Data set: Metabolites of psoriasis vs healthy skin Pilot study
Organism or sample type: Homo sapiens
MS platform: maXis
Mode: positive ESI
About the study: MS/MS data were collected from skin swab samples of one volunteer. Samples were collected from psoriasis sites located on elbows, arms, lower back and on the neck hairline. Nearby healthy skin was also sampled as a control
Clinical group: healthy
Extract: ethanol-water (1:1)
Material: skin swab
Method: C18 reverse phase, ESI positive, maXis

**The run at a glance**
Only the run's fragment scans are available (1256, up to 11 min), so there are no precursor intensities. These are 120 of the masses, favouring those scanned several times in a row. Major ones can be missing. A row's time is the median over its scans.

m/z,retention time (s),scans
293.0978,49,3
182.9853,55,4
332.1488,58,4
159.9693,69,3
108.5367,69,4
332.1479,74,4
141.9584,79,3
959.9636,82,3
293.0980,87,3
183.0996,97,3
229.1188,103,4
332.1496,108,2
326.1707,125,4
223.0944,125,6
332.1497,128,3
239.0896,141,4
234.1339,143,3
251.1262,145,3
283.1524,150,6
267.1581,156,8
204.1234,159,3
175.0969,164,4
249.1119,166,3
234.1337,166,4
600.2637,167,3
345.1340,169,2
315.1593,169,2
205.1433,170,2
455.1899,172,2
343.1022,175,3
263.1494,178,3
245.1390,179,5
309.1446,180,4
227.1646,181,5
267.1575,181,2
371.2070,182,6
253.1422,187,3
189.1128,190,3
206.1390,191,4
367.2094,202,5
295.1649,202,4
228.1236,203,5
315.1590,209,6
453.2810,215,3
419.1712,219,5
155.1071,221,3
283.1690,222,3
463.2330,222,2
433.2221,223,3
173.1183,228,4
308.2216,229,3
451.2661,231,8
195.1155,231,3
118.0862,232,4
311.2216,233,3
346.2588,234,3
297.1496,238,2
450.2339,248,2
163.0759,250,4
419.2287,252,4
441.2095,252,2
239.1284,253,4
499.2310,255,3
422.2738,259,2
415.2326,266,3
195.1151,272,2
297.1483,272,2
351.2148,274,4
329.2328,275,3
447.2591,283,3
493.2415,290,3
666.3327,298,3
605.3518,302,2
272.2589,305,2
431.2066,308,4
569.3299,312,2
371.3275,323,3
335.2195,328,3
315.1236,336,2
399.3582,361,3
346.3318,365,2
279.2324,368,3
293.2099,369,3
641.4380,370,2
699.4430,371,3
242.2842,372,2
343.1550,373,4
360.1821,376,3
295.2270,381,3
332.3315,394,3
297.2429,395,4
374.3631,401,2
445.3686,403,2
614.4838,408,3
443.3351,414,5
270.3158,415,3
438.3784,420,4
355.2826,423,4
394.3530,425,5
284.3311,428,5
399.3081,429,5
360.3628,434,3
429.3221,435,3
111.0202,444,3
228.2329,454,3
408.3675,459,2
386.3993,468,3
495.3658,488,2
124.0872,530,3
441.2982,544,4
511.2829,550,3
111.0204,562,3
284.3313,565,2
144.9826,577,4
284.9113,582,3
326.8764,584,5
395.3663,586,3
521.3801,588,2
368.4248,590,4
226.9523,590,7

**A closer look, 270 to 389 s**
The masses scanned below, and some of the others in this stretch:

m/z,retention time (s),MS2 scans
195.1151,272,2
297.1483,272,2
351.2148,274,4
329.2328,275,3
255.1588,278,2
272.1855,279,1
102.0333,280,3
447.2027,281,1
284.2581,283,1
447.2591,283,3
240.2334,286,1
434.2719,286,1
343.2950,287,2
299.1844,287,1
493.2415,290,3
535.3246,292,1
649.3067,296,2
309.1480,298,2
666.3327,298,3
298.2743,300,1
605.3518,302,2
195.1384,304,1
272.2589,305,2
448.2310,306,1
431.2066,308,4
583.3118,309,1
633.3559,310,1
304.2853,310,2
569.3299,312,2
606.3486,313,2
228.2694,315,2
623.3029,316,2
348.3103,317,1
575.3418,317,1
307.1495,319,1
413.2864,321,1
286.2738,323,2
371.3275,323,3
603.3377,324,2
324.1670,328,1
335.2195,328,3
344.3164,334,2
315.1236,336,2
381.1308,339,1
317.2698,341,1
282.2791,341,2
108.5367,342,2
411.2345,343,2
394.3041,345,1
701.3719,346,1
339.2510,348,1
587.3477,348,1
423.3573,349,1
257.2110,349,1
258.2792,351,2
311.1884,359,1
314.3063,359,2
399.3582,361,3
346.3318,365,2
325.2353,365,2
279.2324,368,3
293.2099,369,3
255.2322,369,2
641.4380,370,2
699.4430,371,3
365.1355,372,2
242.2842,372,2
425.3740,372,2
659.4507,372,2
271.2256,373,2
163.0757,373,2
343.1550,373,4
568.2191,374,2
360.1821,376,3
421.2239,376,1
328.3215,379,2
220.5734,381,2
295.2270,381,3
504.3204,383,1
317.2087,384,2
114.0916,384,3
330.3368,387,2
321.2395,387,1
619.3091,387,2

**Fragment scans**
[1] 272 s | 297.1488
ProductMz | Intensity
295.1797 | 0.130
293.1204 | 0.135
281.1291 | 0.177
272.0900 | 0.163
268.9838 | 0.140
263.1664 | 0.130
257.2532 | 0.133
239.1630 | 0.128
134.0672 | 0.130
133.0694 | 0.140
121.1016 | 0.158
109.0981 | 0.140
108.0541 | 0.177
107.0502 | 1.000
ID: Best ion formula, uncertain: C19H21O3+. Much of the strong signal is not assigned to this ion.

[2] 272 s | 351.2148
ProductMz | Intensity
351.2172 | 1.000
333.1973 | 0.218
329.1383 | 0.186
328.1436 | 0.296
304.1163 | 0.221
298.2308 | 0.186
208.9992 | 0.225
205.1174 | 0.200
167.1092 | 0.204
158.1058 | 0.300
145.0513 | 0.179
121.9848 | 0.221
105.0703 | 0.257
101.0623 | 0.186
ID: By mass alone: 105.0703 C8H9+.

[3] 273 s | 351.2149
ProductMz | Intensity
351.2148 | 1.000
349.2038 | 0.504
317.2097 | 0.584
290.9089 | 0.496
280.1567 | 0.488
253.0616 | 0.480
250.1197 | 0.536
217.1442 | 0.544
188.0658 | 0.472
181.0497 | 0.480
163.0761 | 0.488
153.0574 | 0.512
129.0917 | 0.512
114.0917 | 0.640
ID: Best ion formula, uncertain: C18H32NaO5+. This ion alone may not settle the call. Much of the strong signal is not assigned to this ion.

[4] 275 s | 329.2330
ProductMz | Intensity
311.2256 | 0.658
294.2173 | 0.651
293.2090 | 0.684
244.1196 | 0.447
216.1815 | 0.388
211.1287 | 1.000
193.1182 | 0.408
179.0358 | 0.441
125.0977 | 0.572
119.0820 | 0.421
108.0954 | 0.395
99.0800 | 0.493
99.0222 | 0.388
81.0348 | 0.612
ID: Best ion formula, uncertain: C18H33O5+. Much of the strong signal is not assigned to this ion.

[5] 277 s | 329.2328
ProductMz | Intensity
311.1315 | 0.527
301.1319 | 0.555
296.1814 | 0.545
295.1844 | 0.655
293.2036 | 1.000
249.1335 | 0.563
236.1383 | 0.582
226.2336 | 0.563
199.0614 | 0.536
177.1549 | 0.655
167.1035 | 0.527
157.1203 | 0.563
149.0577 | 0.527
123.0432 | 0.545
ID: Best ion formula, uncertain: C18H33O5+. A better scan would help confirm this. Much of the strong signal is not assigned to this ion.

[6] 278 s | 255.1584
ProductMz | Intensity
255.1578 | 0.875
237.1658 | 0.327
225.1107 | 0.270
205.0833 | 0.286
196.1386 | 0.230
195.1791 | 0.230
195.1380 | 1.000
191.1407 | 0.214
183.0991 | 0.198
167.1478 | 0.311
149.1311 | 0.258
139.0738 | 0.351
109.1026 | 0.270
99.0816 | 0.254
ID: Best ion formula, uncertain: C14H23O4+. A better scan would help confirm this. Much of the strong signal is not assigned to this ion.

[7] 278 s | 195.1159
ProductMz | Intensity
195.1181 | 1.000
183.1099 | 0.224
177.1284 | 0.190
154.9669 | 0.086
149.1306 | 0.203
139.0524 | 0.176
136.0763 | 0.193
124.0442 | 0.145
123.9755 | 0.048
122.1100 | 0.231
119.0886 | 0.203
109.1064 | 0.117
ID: Precursor loses C4H8 to 139.0524.

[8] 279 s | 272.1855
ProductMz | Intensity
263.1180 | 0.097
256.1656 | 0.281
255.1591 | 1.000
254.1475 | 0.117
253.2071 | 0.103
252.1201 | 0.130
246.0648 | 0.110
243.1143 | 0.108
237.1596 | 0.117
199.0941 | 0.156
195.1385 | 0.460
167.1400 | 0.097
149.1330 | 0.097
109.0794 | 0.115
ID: The ion is C14H26NO4+.
Fragment ions:
255.1591 = C14H23O4+
195.1385 = C12H19O2+
149.1330 = C11H17+

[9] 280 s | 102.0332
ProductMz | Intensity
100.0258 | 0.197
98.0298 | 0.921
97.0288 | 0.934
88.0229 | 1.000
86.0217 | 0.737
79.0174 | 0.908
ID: No confident match or formula.

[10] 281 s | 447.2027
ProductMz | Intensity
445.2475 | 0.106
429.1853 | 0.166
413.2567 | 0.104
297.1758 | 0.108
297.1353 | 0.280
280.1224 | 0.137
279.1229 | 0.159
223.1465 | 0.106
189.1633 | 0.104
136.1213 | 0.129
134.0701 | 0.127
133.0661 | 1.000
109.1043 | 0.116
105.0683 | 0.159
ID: The ion is C24H31O8+. A better scan would help confirm this.

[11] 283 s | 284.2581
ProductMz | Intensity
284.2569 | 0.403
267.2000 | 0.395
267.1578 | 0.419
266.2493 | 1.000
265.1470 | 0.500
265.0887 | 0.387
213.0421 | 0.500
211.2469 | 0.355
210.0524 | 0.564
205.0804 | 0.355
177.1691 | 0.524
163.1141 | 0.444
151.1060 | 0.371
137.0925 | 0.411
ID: Best ion formula, uncertain: C17H34NO2+. This ion alone may not settle the call. Much of the strong signal is not assigned to this ion.

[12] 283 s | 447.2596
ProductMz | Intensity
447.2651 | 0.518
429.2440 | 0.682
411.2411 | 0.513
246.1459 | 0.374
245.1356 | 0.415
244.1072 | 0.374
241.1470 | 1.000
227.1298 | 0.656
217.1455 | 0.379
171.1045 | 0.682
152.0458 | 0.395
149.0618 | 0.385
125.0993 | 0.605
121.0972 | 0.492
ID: By mass alone: 121.0972 C4H13N2O2+.

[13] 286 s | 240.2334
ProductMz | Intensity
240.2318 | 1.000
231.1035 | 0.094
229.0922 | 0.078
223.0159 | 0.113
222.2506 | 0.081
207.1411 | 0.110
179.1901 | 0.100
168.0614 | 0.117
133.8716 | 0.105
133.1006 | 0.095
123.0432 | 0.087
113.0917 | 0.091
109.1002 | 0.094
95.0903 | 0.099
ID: Best ion formula, uncertain: C15H30NO+. May be an in-source fragment.

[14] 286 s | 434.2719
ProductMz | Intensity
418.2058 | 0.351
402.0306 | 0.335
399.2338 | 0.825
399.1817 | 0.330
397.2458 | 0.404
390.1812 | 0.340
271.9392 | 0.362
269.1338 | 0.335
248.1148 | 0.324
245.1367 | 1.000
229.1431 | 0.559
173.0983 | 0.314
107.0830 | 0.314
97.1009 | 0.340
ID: Precursor loses H2O + NH3 to 399.2338. By mass alone: 97.1009 C7H13+.

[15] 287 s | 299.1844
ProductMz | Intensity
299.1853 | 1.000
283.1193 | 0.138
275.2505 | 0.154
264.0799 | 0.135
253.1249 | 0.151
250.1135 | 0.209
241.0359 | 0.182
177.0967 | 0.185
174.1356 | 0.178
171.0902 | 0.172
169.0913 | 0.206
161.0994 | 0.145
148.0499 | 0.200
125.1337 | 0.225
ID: By mass alone: 148.0499 C7H6N3O+.

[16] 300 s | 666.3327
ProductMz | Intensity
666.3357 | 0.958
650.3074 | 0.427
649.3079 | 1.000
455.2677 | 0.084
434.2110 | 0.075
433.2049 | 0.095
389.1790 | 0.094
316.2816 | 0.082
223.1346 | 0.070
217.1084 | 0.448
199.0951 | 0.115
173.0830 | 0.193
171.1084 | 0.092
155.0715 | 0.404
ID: The ion is C30H52NO15+. A better scan would help confirm this.

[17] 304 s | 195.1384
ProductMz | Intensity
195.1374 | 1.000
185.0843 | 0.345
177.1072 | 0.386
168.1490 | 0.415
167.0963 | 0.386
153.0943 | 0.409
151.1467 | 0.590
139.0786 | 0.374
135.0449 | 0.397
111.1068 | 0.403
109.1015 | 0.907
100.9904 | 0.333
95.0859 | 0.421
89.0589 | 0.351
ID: Best ion formula, uncertain: C12H19O2+. Much of the strong signal is not assigned to this ion.

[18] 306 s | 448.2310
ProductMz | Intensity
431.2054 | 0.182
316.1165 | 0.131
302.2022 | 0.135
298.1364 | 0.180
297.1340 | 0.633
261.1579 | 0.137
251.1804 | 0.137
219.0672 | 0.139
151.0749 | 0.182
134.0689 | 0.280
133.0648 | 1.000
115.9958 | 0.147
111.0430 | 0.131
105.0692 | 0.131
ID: By mass alone: 105.0692 C8H9+.

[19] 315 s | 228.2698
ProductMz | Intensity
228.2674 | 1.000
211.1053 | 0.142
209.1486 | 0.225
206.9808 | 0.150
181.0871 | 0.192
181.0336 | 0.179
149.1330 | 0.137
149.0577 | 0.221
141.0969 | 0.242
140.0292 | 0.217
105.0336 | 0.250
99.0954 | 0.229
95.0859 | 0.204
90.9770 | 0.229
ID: Best ion formula, uncertain: C15H34N+. A better scan would help confirm this. Much of the strong signal is not assigned to this ion.

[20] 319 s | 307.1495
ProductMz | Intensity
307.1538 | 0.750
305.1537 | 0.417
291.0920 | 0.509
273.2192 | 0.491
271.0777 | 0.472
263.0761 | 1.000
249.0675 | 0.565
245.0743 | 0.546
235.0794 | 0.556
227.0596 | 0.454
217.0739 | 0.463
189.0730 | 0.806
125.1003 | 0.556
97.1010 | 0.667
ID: By mass alone: 97.1010 C7H13+.

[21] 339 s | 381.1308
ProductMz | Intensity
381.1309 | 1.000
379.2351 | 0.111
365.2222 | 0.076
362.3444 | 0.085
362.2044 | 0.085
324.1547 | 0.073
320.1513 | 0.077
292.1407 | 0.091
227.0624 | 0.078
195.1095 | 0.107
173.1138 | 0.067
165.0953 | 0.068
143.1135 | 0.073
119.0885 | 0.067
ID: Best ion formula, uncertain: C20H22NaO6+. This ion alone may not settle the call.

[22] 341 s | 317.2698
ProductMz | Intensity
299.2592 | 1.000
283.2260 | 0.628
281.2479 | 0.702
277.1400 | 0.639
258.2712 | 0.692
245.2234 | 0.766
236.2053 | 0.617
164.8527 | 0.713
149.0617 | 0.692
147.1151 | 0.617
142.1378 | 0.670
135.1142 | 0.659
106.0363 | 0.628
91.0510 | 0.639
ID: Best ion formula, uncertain: C18H37O4+. Much of the strong signal is not assigned to this ion.

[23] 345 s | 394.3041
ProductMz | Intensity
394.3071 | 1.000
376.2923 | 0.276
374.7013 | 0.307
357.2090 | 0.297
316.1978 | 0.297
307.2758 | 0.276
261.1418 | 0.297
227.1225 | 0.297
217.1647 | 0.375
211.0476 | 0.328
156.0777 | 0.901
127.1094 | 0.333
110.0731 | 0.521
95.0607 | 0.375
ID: Precursor loses H2O to 376.2923. By mass alone: 95.0607 C5H7N2+.

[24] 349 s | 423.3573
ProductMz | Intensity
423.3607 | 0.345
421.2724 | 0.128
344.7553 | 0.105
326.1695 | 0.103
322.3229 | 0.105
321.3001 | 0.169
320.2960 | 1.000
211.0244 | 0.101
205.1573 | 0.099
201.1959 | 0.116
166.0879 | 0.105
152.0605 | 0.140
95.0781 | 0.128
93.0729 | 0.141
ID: No annotation.

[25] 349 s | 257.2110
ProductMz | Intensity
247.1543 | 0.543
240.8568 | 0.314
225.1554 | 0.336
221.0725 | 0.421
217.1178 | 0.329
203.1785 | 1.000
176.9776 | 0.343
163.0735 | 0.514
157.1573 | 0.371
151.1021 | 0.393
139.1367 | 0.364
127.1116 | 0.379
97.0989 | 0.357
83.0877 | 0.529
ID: Best ion formula, uncertain: C15H29O3+. Much of the strong signal is not assigned to this ion.

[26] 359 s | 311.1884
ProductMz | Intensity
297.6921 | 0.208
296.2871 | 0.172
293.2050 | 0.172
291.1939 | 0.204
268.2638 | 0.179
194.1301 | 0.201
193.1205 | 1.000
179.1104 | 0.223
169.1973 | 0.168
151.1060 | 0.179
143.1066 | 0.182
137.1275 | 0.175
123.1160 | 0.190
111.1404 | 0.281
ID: No confident match or formula.

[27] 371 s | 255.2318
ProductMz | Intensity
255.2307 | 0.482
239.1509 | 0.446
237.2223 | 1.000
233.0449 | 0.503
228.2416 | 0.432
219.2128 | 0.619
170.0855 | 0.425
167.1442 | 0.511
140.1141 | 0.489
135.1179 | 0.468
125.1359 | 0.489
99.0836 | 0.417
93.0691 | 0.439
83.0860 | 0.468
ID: The ion is C16H31O2+. Much of the strong signal is not assigned to this ion.

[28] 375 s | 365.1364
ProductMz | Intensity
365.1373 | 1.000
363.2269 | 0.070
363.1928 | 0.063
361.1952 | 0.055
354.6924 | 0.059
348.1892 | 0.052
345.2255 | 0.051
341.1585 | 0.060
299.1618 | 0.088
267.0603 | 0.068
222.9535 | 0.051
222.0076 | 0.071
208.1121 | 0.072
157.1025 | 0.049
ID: The ion is C20H22NaO5+. This ion alone may not settle the call.

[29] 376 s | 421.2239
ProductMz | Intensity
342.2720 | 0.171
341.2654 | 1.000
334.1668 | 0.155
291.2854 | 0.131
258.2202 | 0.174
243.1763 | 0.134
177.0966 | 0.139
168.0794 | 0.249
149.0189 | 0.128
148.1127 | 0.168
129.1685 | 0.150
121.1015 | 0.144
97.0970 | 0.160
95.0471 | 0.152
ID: Precursor loses SO3 to 341.2654. By mass alone: 148.1127 C10H14N+, 121.1015 C9H13+.

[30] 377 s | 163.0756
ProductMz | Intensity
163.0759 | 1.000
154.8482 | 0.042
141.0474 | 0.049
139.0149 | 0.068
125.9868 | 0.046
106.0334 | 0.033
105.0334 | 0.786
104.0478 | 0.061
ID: Ion C10H11O2+, likely [M+H]+ of C10H10O2; structure open.
Structure candidates for C10H10O2 [M+H]+, most likely first:
Allyl benzoate, C=CCOC(=O)c1ccccc1, p=27%
Benzoylacetone, CC(=O)CC(=O)c1ccccc1, p=13%
1-(7-methoxycyclohepta-1,3,4,6-tetraen-1-yl)ethanone, COC1=CC=C=CC=C1C(C)=O, p=6%
not listed, p=54%
Fragment ions:
163.0759 = C10H11O2+ precursor
105.0334 = C7H5O+

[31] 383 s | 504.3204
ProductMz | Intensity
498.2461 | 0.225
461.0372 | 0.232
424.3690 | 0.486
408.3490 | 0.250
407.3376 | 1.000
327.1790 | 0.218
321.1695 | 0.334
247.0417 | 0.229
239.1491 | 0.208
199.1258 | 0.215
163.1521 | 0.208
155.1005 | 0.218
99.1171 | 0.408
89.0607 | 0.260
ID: By mass alone: 99.1171 C7H15+.

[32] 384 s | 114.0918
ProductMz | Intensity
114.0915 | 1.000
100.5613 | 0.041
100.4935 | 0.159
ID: Best ion formula, uncertain: C6H12NO+. A better scan would help confirm this.

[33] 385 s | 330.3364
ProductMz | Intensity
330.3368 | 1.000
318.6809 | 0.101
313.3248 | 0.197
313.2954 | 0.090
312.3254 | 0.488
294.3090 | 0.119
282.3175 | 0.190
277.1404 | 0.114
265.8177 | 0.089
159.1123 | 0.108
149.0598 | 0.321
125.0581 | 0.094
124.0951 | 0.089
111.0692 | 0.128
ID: Best ion formula, uncertain: C20H44NO2+.

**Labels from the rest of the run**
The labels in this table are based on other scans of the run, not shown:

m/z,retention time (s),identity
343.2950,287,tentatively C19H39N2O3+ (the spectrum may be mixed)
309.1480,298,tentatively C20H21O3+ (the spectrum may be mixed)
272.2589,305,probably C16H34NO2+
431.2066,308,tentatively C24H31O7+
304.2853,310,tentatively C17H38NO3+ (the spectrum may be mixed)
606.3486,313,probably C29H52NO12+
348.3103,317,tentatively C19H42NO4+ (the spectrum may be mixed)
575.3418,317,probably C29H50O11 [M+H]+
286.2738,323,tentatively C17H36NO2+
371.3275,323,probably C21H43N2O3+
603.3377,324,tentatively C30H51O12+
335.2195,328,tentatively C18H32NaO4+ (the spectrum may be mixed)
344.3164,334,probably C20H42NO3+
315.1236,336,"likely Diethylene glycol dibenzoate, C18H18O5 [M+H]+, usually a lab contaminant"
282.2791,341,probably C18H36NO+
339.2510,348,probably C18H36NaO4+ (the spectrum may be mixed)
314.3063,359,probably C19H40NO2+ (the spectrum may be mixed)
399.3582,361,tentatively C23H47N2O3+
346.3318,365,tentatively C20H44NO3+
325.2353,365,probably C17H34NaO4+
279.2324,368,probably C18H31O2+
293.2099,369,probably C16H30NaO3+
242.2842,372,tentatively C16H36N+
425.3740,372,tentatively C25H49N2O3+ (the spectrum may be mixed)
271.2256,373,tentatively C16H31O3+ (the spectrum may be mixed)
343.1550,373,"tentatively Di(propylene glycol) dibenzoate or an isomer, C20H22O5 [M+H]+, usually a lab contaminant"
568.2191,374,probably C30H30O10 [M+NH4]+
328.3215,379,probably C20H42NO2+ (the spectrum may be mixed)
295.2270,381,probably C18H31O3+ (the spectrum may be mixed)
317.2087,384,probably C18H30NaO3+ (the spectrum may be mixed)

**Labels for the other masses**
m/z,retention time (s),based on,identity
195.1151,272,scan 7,unknown
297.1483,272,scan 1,tentatively C19H21O3+ (the spectrum may be mixed)
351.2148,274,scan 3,tentatively C18H32NaO5+ (the spectrum may be mixed)
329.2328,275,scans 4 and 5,tentatively C18H33O5+ (the spectrum may be mixed)
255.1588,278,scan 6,tentatively C14H23O4+ (the spectrum may be mixed)
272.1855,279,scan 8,C14H26NO4+
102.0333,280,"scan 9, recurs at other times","unknown (perhaps background, or a peak's tail)"
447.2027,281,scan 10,probably C24H31O8+
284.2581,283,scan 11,tentatively C17H34NO2+ (the spectrum may be mixed)
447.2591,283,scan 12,unknown
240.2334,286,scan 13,tentatively C15H30NO+
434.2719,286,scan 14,unknown
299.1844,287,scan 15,unknown
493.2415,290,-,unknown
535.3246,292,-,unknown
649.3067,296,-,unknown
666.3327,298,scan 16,probably C30H52NO15+
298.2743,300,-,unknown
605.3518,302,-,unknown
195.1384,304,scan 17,tentatively C12H19O2+ (the spectrum may be mixed)
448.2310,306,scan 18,unknown
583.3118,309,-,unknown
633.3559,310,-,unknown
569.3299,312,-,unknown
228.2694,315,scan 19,tentatively C15H34N+ (the spectrum may be mixed)
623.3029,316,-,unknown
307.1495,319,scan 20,unknown
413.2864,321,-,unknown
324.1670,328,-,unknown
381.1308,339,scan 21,tentatively C20H22NaO6+
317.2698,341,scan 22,tentatively C18H37O4+ (the spectrum may be mixed)
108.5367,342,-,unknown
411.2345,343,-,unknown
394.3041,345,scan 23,unknown
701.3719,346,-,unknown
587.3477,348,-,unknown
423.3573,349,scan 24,unknown
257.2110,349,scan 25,tentatively C15H29O3+ (the spectrum may be mixed)
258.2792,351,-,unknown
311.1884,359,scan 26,unknown
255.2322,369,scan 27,probably C16H31O2+ (the spectrum may be mixed)
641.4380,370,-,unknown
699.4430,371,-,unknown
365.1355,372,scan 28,probably C20H22NaO5+
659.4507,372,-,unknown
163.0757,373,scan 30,probably C10H10O2 [M+H]+
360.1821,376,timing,"probably [M+NH4]+ of the molecule that gives 343.1550 (tentatively Di(propylene glycol) dibenzoate or an isomer), usually a lab contaminant"
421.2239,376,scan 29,unknown
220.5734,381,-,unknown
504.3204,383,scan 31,unknown
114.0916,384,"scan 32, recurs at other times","tentatively C6H12NO+ (perhaps background, or a peak's tail)"
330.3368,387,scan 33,tentatively C20H44NO2+
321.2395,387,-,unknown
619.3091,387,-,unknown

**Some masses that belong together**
- At 373 s, 2 masses probably come from one molecule, tentatively Di(propylene glycol) dibenzoate or an isomer (C20H22O5), usually a lab contaminant: 343.1550 [M+H]+ and 360.1821 [M+NH4]+.